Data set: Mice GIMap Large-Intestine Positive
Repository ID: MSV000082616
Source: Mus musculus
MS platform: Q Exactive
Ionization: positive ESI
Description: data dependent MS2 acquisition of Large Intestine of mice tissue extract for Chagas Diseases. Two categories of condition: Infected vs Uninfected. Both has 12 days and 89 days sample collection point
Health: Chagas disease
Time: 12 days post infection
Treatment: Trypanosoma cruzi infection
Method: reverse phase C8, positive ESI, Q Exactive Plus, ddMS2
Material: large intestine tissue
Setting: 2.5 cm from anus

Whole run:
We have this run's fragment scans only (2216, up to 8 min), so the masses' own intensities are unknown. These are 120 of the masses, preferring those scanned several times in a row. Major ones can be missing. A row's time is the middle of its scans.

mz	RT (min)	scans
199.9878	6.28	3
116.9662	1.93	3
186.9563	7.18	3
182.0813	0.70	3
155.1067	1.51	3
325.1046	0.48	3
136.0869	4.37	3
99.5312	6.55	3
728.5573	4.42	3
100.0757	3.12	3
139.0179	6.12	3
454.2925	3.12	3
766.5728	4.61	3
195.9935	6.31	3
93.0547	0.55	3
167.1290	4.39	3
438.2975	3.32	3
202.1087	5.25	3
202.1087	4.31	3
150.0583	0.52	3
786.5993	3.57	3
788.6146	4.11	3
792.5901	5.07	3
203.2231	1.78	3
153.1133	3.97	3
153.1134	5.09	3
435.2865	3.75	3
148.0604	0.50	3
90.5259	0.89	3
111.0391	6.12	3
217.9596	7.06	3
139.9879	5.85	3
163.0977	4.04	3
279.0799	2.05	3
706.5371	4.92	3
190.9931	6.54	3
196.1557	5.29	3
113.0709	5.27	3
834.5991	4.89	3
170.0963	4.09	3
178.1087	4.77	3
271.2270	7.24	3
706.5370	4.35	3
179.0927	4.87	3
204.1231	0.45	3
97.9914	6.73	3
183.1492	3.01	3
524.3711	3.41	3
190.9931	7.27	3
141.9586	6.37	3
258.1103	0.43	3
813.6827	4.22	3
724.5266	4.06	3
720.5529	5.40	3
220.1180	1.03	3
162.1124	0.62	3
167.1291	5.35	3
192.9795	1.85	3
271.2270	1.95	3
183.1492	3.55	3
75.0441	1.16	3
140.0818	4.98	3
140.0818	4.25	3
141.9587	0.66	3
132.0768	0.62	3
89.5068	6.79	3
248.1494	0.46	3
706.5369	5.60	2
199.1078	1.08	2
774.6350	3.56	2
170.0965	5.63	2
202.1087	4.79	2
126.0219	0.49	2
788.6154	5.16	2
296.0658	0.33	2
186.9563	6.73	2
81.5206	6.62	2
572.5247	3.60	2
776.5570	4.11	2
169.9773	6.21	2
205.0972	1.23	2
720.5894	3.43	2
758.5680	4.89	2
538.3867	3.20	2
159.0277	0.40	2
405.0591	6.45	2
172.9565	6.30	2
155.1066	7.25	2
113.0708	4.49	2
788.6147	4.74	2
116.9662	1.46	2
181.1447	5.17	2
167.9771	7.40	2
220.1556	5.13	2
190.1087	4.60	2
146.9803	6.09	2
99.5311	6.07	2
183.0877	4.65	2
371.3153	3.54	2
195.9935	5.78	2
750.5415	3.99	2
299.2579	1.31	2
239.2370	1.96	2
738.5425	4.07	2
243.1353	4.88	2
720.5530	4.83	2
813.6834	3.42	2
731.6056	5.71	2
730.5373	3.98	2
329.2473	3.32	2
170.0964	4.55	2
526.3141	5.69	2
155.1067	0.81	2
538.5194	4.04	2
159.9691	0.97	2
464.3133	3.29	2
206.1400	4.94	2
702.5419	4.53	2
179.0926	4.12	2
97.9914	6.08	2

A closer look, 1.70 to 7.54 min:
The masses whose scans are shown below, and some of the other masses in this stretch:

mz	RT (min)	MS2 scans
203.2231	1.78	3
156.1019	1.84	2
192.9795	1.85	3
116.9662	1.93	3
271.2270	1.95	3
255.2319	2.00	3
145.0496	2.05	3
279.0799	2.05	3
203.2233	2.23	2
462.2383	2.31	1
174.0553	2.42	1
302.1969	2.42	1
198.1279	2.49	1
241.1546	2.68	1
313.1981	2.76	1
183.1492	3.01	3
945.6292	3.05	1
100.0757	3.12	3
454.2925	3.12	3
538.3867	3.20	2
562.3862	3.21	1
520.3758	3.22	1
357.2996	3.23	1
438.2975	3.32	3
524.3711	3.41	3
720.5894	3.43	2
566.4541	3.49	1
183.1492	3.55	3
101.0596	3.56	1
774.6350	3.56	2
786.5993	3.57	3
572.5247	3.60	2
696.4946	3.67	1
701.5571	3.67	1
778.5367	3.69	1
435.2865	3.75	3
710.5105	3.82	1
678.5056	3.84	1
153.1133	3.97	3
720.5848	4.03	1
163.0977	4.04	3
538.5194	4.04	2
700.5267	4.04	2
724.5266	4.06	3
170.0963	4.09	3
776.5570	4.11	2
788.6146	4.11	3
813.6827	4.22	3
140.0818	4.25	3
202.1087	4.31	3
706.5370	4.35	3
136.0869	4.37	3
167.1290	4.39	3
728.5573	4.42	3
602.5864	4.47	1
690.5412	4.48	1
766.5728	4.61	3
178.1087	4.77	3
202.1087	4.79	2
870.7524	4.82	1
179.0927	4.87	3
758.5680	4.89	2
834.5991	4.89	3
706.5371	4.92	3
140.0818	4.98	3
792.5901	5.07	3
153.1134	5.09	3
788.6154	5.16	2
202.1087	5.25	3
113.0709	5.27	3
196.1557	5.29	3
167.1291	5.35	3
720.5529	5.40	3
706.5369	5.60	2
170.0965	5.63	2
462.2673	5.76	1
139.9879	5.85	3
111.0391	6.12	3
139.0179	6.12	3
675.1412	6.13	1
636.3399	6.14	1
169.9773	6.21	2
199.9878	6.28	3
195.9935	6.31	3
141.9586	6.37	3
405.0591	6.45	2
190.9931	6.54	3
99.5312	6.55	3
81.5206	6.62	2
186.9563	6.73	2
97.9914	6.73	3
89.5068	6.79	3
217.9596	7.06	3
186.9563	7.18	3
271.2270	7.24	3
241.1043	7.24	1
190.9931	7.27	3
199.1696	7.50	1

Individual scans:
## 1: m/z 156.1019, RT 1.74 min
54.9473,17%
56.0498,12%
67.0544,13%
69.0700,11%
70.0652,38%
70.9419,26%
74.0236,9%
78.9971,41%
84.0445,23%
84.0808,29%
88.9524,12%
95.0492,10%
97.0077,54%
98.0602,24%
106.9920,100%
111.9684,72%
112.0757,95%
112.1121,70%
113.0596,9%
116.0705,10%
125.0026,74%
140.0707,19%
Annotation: Ion formula C8H14NO2+; adduct and structure open. Much of the strong signal is not assigned to this ion.

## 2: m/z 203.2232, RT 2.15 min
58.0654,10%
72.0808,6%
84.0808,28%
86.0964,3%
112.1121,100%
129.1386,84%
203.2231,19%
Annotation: C10H26N4, seen as [M+H]+. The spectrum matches Spermine, NCCCNCCCCNCCCN (MSI level 2). Class: Organic nitrogen compounds / Organonitrogen compounds.
Assigned peaks: 203.2231 = precursor; 129.1386 = C7H17N2+ (piece *CCCCNCCCN); 84.0808 = C5H10N+; 72.0808 = C4H10N+; 58.0654 = C3H8N+

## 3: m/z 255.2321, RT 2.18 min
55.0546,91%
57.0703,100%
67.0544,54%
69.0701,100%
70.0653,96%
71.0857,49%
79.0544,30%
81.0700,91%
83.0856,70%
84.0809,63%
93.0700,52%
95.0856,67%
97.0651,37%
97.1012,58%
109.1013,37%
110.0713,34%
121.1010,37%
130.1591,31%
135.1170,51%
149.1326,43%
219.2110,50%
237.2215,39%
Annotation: Neutral formula C16H32O3 ([M+H-H2O]+); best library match 16-hydroxypalmitic acid, SMILES O=C(O)CCCCCCCCCCCCCCCO. Shorthand FA 16:0;O. Chain, branch and double-bond positions are not determined. Belongs to Lipids and lipid-like molecules / Fatty Acyls.
Assigned peaks: 237.2215 = C16H29O+ loss of H2O; 219.2110 = C16H27+ loss of 2 H2O; 135.1170 = C10H15+; 121.1010 = C9H13+; 109.1013 = C8H13+; 97.1012 = C7H13+; 97.0651 = C6H9O+; 95.0856 = C7H11+; 93.0700 = C7H9+; 83.0856 = C6H11+; 81.0700 = C6H9+; 79.0544 = C6H7+; 71.0857 = C5H11+; 69.0701 = C5H9+; 67.0544 = C5H7+; 57.0703 = C4H9+; 55.0546 = C4H7+

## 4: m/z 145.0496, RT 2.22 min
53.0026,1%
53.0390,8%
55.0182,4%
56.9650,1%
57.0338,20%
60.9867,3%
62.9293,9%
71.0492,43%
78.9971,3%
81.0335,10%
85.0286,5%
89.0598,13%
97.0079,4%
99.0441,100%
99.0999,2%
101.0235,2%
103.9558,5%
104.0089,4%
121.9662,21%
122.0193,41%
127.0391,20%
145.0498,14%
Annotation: Ion formula C6H9O4+; adduct and structure open.
Assigned peaks: 145.0498 = precursor; 127.0391 = C6H7O3+ loss of H2O; 99.0441 = C5H7O2+ loss of CH2O2; 89.0598 = C4H9O2+ loss of C2O2; 85.0286 = C4H5O2+ loss of C2H4O2; 81.0335 = C5H5O+ loss of CH2O2 + H2O; 71.0492 = C4H7O+ loss of C2H2O3; 57.0338 = C3H5O+ loss of C3H4O3; 55.0182 = C3H3O+ loss of C3H6O3; 53.0390 = C4H5+ loss of C2H4O4

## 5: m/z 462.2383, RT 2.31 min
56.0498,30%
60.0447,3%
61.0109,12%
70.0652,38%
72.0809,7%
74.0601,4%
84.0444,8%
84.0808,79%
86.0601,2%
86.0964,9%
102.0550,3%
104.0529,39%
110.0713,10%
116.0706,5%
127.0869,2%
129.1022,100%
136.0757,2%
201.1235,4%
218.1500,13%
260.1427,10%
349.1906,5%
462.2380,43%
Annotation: Fragments with one fitting formula: 129.1022 C6H13N2O+, 116.0706 C5H10NO2+, 110.0713 C5H8N3+, 86.0964 C5H12N+, 84.0808 C5H10N+, 84.0444 C4H6NO+, 72.0809 C4H10N+, 70.0652 C4H8N+, 56.0498 C3H6N+. No formula scored well. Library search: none.

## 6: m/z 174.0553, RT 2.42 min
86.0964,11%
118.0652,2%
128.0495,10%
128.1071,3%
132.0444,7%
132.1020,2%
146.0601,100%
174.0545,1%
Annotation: Ion C10H8NO2+, likely [M+H]+ of C10H7NO2; structure open.
Assigned peaks: 174.0545 = precursor; 146.0601 = C9H8NO+ loss of CO; 132.0444 = C8H6NO+ loss of C2H2O; 128.0495 = C9H6N+ loss of CH2O2
Candidates, with the chance of each: N-Phenylmaleimide, O=C1C=CC(=O)N1c1ccccc1 as [M+H]+ (0.09); (2-oxo-2,3-dihydro-1H-indol-3-yl)acetic acid, O=C(O)CC1C(O)=Nc2ccccc21 as [M+H-H2O]+ (0.06); none of these (0.85)

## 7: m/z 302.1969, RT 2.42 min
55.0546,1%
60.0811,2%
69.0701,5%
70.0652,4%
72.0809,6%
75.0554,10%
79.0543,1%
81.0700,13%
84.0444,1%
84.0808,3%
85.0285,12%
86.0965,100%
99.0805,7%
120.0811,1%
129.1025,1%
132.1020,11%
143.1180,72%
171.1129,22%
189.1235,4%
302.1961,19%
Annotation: Ion formula probably C15H28NO5+. A better scan would help confirm this.
Assigned peaks: 302.1961 = precursor; 132.1020 = C6H14NO2+; 99.0805 = C6H11O+; 86.0965 = C5H12N+; 85.0285 = C4H5O2+; 81.0700 = C6H9+; 72.0809 = C4H10N+; 70.0652 = C4H8N+; 69.0701 = C5H9+
Candidates for C15H27NO5 [M+H]+, with the chance of each: CC1CCCC(CC(=O)OC(CC(=O)[O-])C[N+](C)(C)C)O1 (in silico) (0.09); none of these (0.91)

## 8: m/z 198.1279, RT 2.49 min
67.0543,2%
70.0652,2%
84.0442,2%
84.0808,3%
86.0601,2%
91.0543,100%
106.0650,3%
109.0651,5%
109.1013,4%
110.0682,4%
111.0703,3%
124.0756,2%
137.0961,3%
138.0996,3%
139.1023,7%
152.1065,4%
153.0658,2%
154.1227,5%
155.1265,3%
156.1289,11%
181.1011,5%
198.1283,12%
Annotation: Ion formula C14H16N+; adduct and structure open. Class: Benzene and substituted derivatives. A better scan would help confirm this.
Assigned peaks: 198.1283 = precursor; 181.1011 = C14H13+ loss of NH3; 91.0543 = C7H7+

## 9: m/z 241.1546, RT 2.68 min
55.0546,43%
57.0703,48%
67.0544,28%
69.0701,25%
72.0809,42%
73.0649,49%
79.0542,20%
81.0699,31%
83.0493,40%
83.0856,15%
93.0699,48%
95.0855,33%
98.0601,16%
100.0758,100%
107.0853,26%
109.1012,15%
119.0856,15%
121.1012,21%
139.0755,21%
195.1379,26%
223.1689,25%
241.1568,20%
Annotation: Ion formula probably C12H21N2O3+.
Assigned peaks: 241.1568 = precursor; 139.0755 = C8H11O2+; 121.1012 = C9H13+; 119.0856 = C9H11+; 109.1012 = C8H13+; 107.0853 = C8H11+; 100.0758 = C5H10NO+; 98.0601 = C5H8NO+; 95.0855 = C7H11+; 93.0699 = C7H9+; 83.0856 = C6H11+; 83.0493 = C5H7O+; 81.0699 = C6H9+; 79.0542 = C6H7+; 73.0649 = C4H9O+; 72.0809 = C4H10N+; 69.0701 = C5H9+; 67.0544 = C5H7+; 57.0703 = C4H9+; 55.0546 = C4H7+

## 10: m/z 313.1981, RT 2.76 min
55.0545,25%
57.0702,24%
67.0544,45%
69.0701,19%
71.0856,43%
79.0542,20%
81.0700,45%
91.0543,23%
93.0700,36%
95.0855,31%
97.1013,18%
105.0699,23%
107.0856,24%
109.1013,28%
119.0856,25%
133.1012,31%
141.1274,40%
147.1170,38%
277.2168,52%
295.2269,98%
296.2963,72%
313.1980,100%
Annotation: Fragments with one fitting formula: 147.1170 C11H15+, 141.1274 C9H17O+, 133.1012 C10H13+, 119.0856 C9H11+, 109.1013 C8H13+, 107.0856 C8H11+, 105.0699 C8H9+, 97.1013 C7H13+, 95.0855 C7H11+, 93.0700 C7H9+, 91.0543 C7H7+, 81.0700 C6H9+, 79.0542 C6H7+, 71.0856 C5H11+, 69.0701 C5H9+, 67.0544 C5H7+, 57.0702 C4H9+, 55.0545 C4H7+. No formula scored well. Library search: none.

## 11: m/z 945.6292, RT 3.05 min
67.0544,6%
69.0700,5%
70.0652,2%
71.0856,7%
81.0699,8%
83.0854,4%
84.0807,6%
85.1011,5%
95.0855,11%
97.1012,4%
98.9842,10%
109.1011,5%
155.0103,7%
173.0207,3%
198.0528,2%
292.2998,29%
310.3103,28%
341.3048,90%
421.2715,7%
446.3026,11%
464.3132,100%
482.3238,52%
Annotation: Ion formula C46H95N2O13P2+; adduct and structure open. This ion alone may not settle the call.
Assigned peaks: 482.3238 = C23H49NO7P+; 464.3132 = C23H47NO6P+; 446.3026 = C23H45NO5P+; 341.3048 = C21H41O3+; 310.3103 = C20H40NO+; 292.2998 = C20H38N+; 155.0103 = C3H8O5P+; 109.1011 = C8H13+; 98.9842 = H4O4P+; 95.0855 = C7H11+; 85.1011 = C6H13+; 84.0807 = C5H10N+; 83.0854 = C6H11+; 81.0699 = C6H9+; 71.0856 = C5H11+; 69.0700 = C5H9+; 67.0544 = C5H7+

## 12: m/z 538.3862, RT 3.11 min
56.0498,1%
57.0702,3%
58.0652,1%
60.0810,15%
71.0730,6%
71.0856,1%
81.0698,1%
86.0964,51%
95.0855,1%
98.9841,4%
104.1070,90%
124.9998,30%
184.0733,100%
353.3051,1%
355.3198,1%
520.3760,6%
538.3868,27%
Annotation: Fragments are those of a lysophosphatidylcholine. Mass fits LPC 19:0, C27H56NO7P, as [M+H]+. The spectrum gives chain length, not branching or attachment site.
Assigned peaks: 538.3868 = precursor; 520.3760 = C27H55NO6P+ loss of H2O; 184.0733 = C5H15NO4P+; 124.9998 = C2H6O4P+; 104.1070 = C5H14NO+; 98.9841 = H4O4P+; 86.0964 = C5H12N+; 60.0810 = C3H10N+

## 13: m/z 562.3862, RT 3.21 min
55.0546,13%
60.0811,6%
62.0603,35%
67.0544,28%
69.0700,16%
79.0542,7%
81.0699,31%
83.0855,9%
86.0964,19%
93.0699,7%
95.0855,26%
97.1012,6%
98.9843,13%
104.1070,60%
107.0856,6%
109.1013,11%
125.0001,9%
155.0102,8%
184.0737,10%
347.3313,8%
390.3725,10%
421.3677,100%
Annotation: Ion formula C29H57NO7P+; adduct and structure open. Class: Glycerophospholipids.
Assigned peaks: 421.3677 = C27H49O3+; 390.3725 = C26H48NO+; 347.3313 = C24H43O+; 184.0737 = C5H15NO4P+; 155.0102 = C3H8O5P+; 125.0001 = C2H6O4P+; 109.1013 = C8H13+; 107.0856 = C8H11+; 104.1070 = C5H14NO+; 98.9843 = H4O4P+; 97.1012 = C7H13+; 95.0855 = C7H11+; 93.0699 = C7H9+; 86.0964 = C5H12N+; 83.0855 = C6H11+; 81.0699 = C6H9+; 79.0542 = C6H7+; 69.0700 = C5H9+; 67.0544 = C5H7+; 62.0603 = C2H8NO+; 60.0811 = C3H10N+; 55.0546 = C4H7+

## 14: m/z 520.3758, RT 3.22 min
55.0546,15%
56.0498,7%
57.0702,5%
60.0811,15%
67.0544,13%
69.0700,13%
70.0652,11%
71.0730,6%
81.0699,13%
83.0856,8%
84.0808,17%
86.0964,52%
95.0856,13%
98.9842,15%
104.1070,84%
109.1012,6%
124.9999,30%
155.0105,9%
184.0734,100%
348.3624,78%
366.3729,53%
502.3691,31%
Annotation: Comes out with scan 12, and together they fit one molecule, C27H56NO7P, as [M+H]+ there and [M+H-H2O]+ here. The ion is then C27H55NO6P+.
Assigned peaks: 184.0734 = C5H15NO4P+; 124.9999 = C2H6O4P+; 109.1012 = C8H13+; 104.1070 = C5H14NO+; 98.9842 = H4O4P+; 95.0856 = C7H11+; 86.0964 = C5H12N+; 84.0808 = C5H10N+; 83.0856 = C6H11+; 81.0699 = C6H9+; 69.0700 = C5H9+; 67.0544 = C5H7+; 60.0811 = C3H10N+; 57.0702 = C4H9+; 56.0498 = C3H6N+; 55.0546 = C4H7+

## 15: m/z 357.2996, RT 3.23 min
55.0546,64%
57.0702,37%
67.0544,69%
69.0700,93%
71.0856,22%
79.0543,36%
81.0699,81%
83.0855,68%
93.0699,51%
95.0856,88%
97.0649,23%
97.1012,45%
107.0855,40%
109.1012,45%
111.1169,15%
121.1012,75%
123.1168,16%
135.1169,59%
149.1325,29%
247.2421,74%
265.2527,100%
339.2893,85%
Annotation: Lipid MG 18:1 (C21H40O4, [M+H]+); chains and positions are not fixed.
Assigned peaks: 339.2893 = C21H39O3+ loss of H2O; 265.2527 = C18H33O+ loss of C3H8O3; 247.2421 = C18H31+; 149.1325 = C11H17+; 135.1169 = C10H15+; 123.1168 = C9H15+; 121.1012 = C9H13+; 111.1169 = C8H15+; 109.1012 = C8H13+; 107.0855 = C8H11+; 97.1012 = C7H13+; 97.0649 = C6H9O+; 95.0856 = C7H11+; 93.0699 = C7H9+; 83.0855 = C6H11+; 81.0699 = C6H9+; 79.0543 = C6H7+; 71.0856 = C5H11+; 69.0700 = C5H9+; 67.0544 = C5H7+; 57.0702 = C4H9+; 55.0546 = C4H7+

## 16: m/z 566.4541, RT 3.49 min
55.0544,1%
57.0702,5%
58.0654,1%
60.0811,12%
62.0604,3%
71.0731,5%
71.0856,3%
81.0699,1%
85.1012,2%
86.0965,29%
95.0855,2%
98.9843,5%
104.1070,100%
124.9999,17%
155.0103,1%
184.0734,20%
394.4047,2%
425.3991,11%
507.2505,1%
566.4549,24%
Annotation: Ion C30H65NO6P+, likely [M+H]+ of C30H64NO6P; structure open. Class: Glycerophospholipids.
Assigned peaks: 566.4549 = precursor; 425.3991 = C27H53O3+; 184.0734 = C5H15NO4P+; 124.9999 = C2H6O4P+; 104.1070 = C5H14NO+; 98.9843 = H4O4P+; 86.0965 = C5H12N+; 60.0811 = C3H10N+; 57.0702 = C4H9+

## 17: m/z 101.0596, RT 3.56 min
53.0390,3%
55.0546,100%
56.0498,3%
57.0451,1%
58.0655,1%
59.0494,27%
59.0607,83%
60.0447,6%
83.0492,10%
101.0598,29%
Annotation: Neutral formula C5H8O2 ([M+H]+); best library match 5-valerolactone, SMILES O1CCCCC1=O. Belongs to Lactones.
Assigned peaks: 101.0598 = precursor; 83.0492 = C5H7O+ loss of H2O; 59.0494 = C3H7O+ loss of C2H2O; 55.0546 = C4H7+ loss of CH2O2; 53.0390 = C4H5+ loss of CH4O2

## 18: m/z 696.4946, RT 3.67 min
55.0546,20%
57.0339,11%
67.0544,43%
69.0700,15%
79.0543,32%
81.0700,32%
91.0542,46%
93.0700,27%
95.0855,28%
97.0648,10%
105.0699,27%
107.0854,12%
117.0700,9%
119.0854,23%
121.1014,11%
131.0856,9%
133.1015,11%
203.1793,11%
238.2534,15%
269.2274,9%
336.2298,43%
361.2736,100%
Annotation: Ion formula C39H71NO7P+; adduct and structure open. Class: Glycerophospholipids.
Assigned peaks: 361.2736 = C23H37O3+; 336.2298 = C16H35NO4P+; 269.2274 = C20H29+; 238.2534 = C16H32N+; 203.1793 = C15H23+; 133.1015 = C10H13+; 131.0856 = C10H11+; 121.1014 = C9H13+; 119.0854 = C9H11+; 117.0700 = C9H9+; 107.0854 = C8H11+; 105.0699 = C8H9+; 97.0648 = C6H9O+; 95.0855 = C7H11+; 93.0700 = C7H9+; 91.0542 = C7H7+; 81.0700 = C6H9+; 79.0543 = C6H7+; 69.0700 = C5H9+; 67.0544 = C5H7+; 57.0339 = C3H5O+; 55.0546 = C4H7+

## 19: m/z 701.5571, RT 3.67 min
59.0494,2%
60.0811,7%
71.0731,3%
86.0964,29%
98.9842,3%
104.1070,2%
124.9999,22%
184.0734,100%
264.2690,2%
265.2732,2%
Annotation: [M+H]+ of SM 34:2;O2, C39H77N2O6P (rule-based lipid annotation). Only the total of carbons and double bonds is known.
Assigned peaks: 184.0734 = C5H15NO4P+; 124.9999 = C2H6O4P+; 86.0964 = C5H12N+; 60.0811 = C3H10N+

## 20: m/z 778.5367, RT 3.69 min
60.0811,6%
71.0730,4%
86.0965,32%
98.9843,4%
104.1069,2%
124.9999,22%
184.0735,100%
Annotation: phosphatidylcholine; PC 36:6; C44H76NO8P; [M+H]+. Sum composition; the individual chains are not resolved.
Assigned peaks: 184.0735 = C5H15NO4P+; 124.9999 = C2H6O4P+; 86.0965 = C5H12N+; 60.0811 = C3H10N+

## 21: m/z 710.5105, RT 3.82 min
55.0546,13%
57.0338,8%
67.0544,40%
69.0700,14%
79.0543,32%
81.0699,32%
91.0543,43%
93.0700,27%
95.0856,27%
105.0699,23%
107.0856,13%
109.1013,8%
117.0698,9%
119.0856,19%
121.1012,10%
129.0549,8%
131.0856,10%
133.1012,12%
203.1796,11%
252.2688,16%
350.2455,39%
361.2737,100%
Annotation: Ion formula C40H73NO7P+; adduct and structure open. Class: Glycerophospholipids.
Assigned peaks: 361.2737 = C23H37O3+; 350.2455 = C17H37NO4P+; 252.2688 = C17H34N+; 203.1796 = C15H23+; 133.1012 = C10H13+; 131.0856 = C10H11+; 129.0549 = C6H9O3+; 121.1012 = C9H13+; 119.0856 = C9H11+; 117.0698 = C9H9+; 109.1013 = C8H13+; 107.0856 = C8H11+; 105.0699 = C8H9+; 95.0856 = C7H11+; 93.0700 = C7H9+; 91.0543 = C7H7+; 81.0699 = C6H9+; 79.0543 = C6H7+; 69.0700 = C5H9+; 67.0544 = C5H7+; 57.0338 = C3H5O+; 55.0546 = C4H7+

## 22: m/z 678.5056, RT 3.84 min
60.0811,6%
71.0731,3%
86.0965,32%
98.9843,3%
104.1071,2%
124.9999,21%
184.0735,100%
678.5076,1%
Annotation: Fragments are those of a phosphatidylcholine. Mass fits PC 28:0, C36H72NO8P, as [M+H]+. Only the total of carbons and double bonds is known.
Assigned peaks: 678.5076 = precursor; 184.0735 = C5H15NO4P+; 124.9999 = C2H6O4P+; 86.0965 = C5H12N+; 60.0811 = C3H10N+

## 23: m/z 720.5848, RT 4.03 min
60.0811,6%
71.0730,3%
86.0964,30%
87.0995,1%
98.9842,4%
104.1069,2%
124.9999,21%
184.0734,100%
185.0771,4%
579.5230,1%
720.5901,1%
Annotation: Fragments with one fitting formula: 86.0964 C5H12N+, 60.0811 C3H10N+. No formula scored well. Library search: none.

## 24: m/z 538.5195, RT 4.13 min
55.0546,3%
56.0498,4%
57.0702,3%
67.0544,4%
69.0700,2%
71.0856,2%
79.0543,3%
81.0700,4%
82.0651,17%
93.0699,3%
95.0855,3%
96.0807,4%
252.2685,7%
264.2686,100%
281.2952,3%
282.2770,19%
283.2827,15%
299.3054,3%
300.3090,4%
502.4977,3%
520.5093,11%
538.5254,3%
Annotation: C34H67NO3, [M+H]+: Cer 18:1;O2/16:0 or an isomer (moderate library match). Double-bond positions are not determined. Compound class: ceramide.
Assigned peaks: 538.5254 = precursor; 264.2686 = C18H34N+; 252.2685 = C17H34N+; 95.0855 = C7H11+; 93.0699 = C7H9+; 82.0651 = C5H8N+; 81.0700 = C6H9+; 67.0544 = C5H7+; 57.0702 = C4H9+; 56.0498 = C3H6N+

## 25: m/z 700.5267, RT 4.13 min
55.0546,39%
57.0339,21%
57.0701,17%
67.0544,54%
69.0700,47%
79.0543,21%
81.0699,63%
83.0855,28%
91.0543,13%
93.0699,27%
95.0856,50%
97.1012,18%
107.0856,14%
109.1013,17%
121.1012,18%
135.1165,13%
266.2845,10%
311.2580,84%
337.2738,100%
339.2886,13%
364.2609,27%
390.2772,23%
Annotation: Lipid PE O-34:3 (C39H74NO7P, [M+H]+); chains and positions are not fixed.
Assigned peaks: 390.2772 = C20H41NO4P+; 364.2609 = C18H39NO4P+; 339.2886 = C21H39O3+; 337.2738 = C21H37O3+; 311.2580 = C19H35O3+; 266.2845 = C18H36N+; 135.1165 = C10H15+; 121.1012 = C9H13+; 109.1013 = C8H13+; 107.0856 = C8H11+; 97.1012 = C7H13+; 95.0856 = C7H11+; 93.0699 = C7H9+; 91.0543 = C7H7+; 83.0855 = C6H11+; 81.0699 = C6H9+; 79.0543 = C6H7+; 69.0700 = C5H9+; 67.0544 = C5H7+; 57.0701 = C4H9+; 57.0339 = C3H5O+; 55.0546 = C4H7+

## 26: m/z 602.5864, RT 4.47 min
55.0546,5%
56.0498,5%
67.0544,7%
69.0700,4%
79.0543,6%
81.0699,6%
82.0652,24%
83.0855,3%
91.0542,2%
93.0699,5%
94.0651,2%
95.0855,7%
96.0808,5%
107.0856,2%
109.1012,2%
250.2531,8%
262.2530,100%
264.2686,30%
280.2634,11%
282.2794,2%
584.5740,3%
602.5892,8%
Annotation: Ion formula C40H76NO2+; adduct and structure open. Class: Fatty Acyls.
Assigned peaks: 602.5892 = precursor; 280.2634 = C18H34NO+; 264.2686 = C18H34N+; 262.2530 = C18H32N+; 250.2531 = C17H32N+; 96.0808 = C6H10N+; 95.0855 = C7H11+; 93.0699 = C7H9+; 82.0652 = C5H8N+; 81.0699 = C6H9+; 79.0543 = C6H7+; 69.0700 = C5H9+; 67.0544 = C5H7+; 56.0498 = C3H6N+; 55.0546 = C4H7+

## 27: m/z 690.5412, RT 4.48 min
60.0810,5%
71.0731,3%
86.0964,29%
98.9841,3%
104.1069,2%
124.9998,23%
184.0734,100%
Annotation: Lipid: PC O-30:1 (C38H76NO7P, [M+H]+). Only the total of carbons and double bonds is known.
Assigned peaks: 184.0734 = C5H15NO4P+; 124.9998 = C2H6O4P+; 86.0964 = C5H12N+; 60.0810 = C3H10N+

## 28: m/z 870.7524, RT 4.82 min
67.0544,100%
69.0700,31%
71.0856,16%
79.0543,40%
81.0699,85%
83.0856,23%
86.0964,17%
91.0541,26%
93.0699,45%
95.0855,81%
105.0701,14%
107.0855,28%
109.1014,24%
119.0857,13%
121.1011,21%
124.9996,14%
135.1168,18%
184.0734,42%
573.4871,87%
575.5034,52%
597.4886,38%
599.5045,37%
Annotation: The ion is best explained as C55H100NO6+.
Assigned peaks: 599.5045 = C39H67O4+; 597.4886 = C39H65O4+; 575.5034 = C37H67O4+; 573.4871 = C37H65O4+; 135.1168 = C10H15+; 121.1011 = C9H13+; 119.0857 = C9H11+; 109.1014 = C8H13+; 107.0855 = C8H11+; 105.0701 = C8H9+; 95.0855 = C7H11+; 93.0699 = C7H9+; 91.0541 = C7H7+; 86.0964 = C5H12N+; 83.0856 = C6H11+; 81.0699 = C6H9+; 79.0543 = C6H7+; 71.0856 = C5H11+; 69.0700 = C5H9+; 67.0544 = C5H7+

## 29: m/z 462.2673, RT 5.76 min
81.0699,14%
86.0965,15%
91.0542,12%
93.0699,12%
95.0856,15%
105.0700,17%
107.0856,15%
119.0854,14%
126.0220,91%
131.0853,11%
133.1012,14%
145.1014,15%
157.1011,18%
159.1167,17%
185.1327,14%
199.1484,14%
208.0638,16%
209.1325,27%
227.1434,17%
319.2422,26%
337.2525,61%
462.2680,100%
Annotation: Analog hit: (((7a,12b)-7,12-dihydroxy-24-oxocholan-24-yl)amino)ethanesulfonic acid | CC(CCC(=O)NCCS(=O)(=O)O)C1CCC2C3C(O)CC4CCCCC4(C)C3CC(O)C12C | [M+H-2H2O]+ | delta -2.0157 | -H2. That gives C26H40NO4S+. Treat the relationship as a lead only.
Assigned peaks: 462.2680 = precursor; 337.2525 = C24H33O+; 319.2422 = C24H31+; 227.1434 = C16H19O+; 209.1325 = C16H17+; 208.0638 = C7H14NO4S+; 199.1484 = C15H19+; 185.1327 = C14H17+; 159.1167 = C12H15+; 157.1011 = C12H13+; 145.1014 = C11H13+; 133.1012 = C10H13+; 131.0853 = C10H11+; 126.0220 = C2H8NO3S+; 119.0854 = C9H11+; 107.0856 = C8H11+; 105.0700 = C8H9+; 95.0856 = C7H11+; 93.0699 = C7H9+; 91.0542 = C7H7+; 81.0699 = C6H9+

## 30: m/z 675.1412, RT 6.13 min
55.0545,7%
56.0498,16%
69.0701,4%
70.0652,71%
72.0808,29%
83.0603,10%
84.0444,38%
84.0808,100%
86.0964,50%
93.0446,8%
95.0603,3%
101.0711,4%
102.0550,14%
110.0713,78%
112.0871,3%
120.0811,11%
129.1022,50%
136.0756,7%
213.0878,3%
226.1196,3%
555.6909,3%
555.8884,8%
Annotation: Fragments with one fitting formula: 136.0756 C8H10NO+, 129.1022 C6H13N2O+, 120.0811 C8H10N+, 110.0713 C5H8N3+, 102.0550 C4H8NO2+, 93.0446 C5H5N2+, 86.0964 C5H12N+, 84.0808 C5H10N+, 84.0444 C4H6NO+, 83.0603 C4H7N2+, 72.0808 C4H10N+, 70.0652 C4H8N+, 56.0498 C3H6N+, 55.0545 C4H7+. Formula candidates: C28H27N4O16+, score 0.36. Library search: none.

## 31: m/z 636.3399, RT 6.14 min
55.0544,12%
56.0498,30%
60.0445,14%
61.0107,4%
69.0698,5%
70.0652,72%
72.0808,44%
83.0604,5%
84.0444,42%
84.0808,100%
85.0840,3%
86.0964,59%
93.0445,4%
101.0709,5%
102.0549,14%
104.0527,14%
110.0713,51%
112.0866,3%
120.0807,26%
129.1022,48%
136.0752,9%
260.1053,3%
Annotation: Fragments with one fitting formula: 129.1022 C6H13N2O+, 120.0807 C8H10N+, 110.0713 C5H8N3+, 102.0549 C4H8NO2+, 101.0709 C4H9N2O+, 86.0964 C5H12N+, 84.0808 C5H10N+, 84.0444 C4H6NO+, 72.0808 C4H10N+, 70.0652 C4H8N+, 69.0698 C5H9+, 60.0445 C2H6NO+, 56.0498 C3H6N+, 55.0544 C4H7+. No formula scored well. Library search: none.

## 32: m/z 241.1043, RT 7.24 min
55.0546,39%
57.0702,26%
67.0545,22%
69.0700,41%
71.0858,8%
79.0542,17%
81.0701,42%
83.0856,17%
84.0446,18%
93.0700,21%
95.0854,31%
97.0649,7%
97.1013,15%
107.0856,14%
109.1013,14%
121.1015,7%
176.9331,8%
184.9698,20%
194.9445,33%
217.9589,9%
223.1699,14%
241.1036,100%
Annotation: Ion formula probably C10H18NaO5+.
Assigned peaks: 241.1036 = precursor; 121.1015 = C9H13+; 109.1013 = C8H13+; 107.0856 = C8H11+; 97.1013 = C7H13+; 97.0649 = C6H9O+; 95.0854 = C7H11+; 93.0700 = C7H9+; 83.0856 = C6H11+; 81.0701 = C6H9+; 79.0542 = C6H7+; 71.0858 = C5H11+; 69.0700 = C5H9+; 67.0545 = C5H7+; 57.0702 = C4H9+; 55.0546 = C4H7+

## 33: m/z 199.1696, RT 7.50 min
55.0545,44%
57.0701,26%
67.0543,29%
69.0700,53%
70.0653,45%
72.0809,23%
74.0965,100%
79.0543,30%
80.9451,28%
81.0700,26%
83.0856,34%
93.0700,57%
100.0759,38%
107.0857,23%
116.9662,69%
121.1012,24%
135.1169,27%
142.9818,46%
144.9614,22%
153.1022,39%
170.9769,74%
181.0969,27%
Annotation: Fragments with one fitting formula: 83.0856 C6H11+, 81.0700 C6H9+, 69.0700 C5H9+, 67.0543 C5H7+, 57.0701 C4H9+, 55.0545 C4H7+. No formula scored well. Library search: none.

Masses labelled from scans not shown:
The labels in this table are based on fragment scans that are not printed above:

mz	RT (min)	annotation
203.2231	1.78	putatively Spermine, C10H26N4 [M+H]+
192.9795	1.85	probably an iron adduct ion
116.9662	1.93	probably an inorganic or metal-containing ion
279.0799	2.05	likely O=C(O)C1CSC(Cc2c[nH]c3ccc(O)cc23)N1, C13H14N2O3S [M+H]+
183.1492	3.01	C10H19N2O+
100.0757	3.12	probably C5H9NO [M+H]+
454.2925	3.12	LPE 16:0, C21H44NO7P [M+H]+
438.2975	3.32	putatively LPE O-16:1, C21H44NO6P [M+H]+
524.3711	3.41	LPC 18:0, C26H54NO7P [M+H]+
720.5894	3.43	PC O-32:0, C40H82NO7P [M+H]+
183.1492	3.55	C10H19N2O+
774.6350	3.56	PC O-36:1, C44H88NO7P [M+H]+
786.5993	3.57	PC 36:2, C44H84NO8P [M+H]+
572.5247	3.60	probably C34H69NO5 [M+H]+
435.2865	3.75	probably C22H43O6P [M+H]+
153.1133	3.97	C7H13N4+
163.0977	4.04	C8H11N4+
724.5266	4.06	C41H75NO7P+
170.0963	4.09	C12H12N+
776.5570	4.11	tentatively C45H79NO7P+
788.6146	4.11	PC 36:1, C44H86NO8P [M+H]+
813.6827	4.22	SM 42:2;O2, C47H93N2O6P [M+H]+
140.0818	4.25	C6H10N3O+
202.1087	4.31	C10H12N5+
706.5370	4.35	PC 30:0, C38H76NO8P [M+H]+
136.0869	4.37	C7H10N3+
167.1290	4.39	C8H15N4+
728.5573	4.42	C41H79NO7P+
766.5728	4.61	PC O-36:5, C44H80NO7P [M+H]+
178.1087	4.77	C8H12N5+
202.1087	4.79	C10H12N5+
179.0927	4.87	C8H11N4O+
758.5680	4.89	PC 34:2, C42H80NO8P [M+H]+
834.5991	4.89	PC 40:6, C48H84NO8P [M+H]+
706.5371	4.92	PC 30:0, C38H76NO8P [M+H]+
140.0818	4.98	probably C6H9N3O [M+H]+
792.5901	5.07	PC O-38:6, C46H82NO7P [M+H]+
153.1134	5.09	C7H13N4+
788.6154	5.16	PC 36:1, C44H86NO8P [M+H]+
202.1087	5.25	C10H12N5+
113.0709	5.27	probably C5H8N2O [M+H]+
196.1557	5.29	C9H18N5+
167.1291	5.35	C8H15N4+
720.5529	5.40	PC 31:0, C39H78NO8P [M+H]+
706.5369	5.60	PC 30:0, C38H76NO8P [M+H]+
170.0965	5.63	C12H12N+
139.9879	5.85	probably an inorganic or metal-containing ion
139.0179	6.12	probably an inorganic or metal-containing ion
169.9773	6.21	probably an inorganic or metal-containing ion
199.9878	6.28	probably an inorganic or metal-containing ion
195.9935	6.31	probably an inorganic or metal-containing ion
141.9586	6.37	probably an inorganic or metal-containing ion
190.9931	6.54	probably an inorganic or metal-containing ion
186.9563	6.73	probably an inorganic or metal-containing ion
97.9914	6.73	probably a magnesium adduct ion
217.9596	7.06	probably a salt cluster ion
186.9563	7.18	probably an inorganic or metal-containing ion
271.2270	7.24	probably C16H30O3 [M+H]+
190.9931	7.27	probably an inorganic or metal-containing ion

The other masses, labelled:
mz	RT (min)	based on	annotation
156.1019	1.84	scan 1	probably C8H14NO2+ (the spectrum may be mixed)
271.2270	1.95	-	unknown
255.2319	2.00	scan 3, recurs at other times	putatively 16-hydroxypalmitic acid or an isomer, C16H32O3 [M+H-H2O]+ (perhaps background, or a peak's tail)
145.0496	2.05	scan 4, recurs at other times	C6H9O4+ (perhaps background, or a peak's tail)
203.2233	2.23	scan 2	putatively Spermine, C10H26N4 [M+H]+
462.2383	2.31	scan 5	unknown
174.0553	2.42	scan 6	probably C10H7NO2 [M+H]+
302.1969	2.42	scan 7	tentatively C15H28NO5+
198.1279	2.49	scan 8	probably C14H16N+
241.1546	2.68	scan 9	tentatively C12H21N2O3+
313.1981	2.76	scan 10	unknown
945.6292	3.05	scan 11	probably C46H95N2O13P2+
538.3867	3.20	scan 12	LPC 19:0, C27H56NO7P [M+H]+
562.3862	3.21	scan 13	C29H57NO7P+
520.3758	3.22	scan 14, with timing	probably [M+H-H2O]+ of the molecule that gives 538.3867 (LPC 19:0)
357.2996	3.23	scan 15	MG 18:1, C21H40O4 [M+H]+
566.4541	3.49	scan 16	probably C30H64NO6P [M+H]+
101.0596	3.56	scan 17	putatively 5-valerolactone, C5H8O2 [M+H]+
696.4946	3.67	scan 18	C39H71NO7P+
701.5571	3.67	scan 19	SM 34:2;O2, C39H77N2O6P [M+H]+
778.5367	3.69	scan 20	PC 36:6, C44H76NO8P [M+H]+
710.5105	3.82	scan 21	C40H73NO7P+
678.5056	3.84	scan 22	PC 28:0, C36H72NO8P [M+H]+
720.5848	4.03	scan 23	unknown
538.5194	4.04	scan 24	tentatively Cer 18:1;O2/16:0 or an isomer, C34H67NO3 [M+H]+
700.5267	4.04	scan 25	PE O-34:3, C39H74NO7P [M+H]+
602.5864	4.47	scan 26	C40H76NO2+
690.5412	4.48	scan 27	PC O-30:1, C38H76NO7P [M+H]+
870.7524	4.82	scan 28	C55H100NO6+
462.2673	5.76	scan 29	C26H40NO4S+
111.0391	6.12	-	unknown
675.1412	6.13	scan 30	unknown
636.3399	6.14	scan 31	unknown
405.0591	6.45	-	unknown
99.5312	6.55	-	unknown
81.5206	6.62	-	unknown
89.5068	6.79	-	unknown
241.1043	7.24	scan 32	tentatively C10H18NaO5+
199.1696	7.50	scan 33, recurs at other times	unknown (perhaps background, or a peak's tail)

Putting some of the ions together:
- At 3.20 min, 2 masses probably come from one molecule, LPC 19:0 (C27H56NO7P): 538.3867 [M+H]+ and 520.3758 [M+H-H2O]+.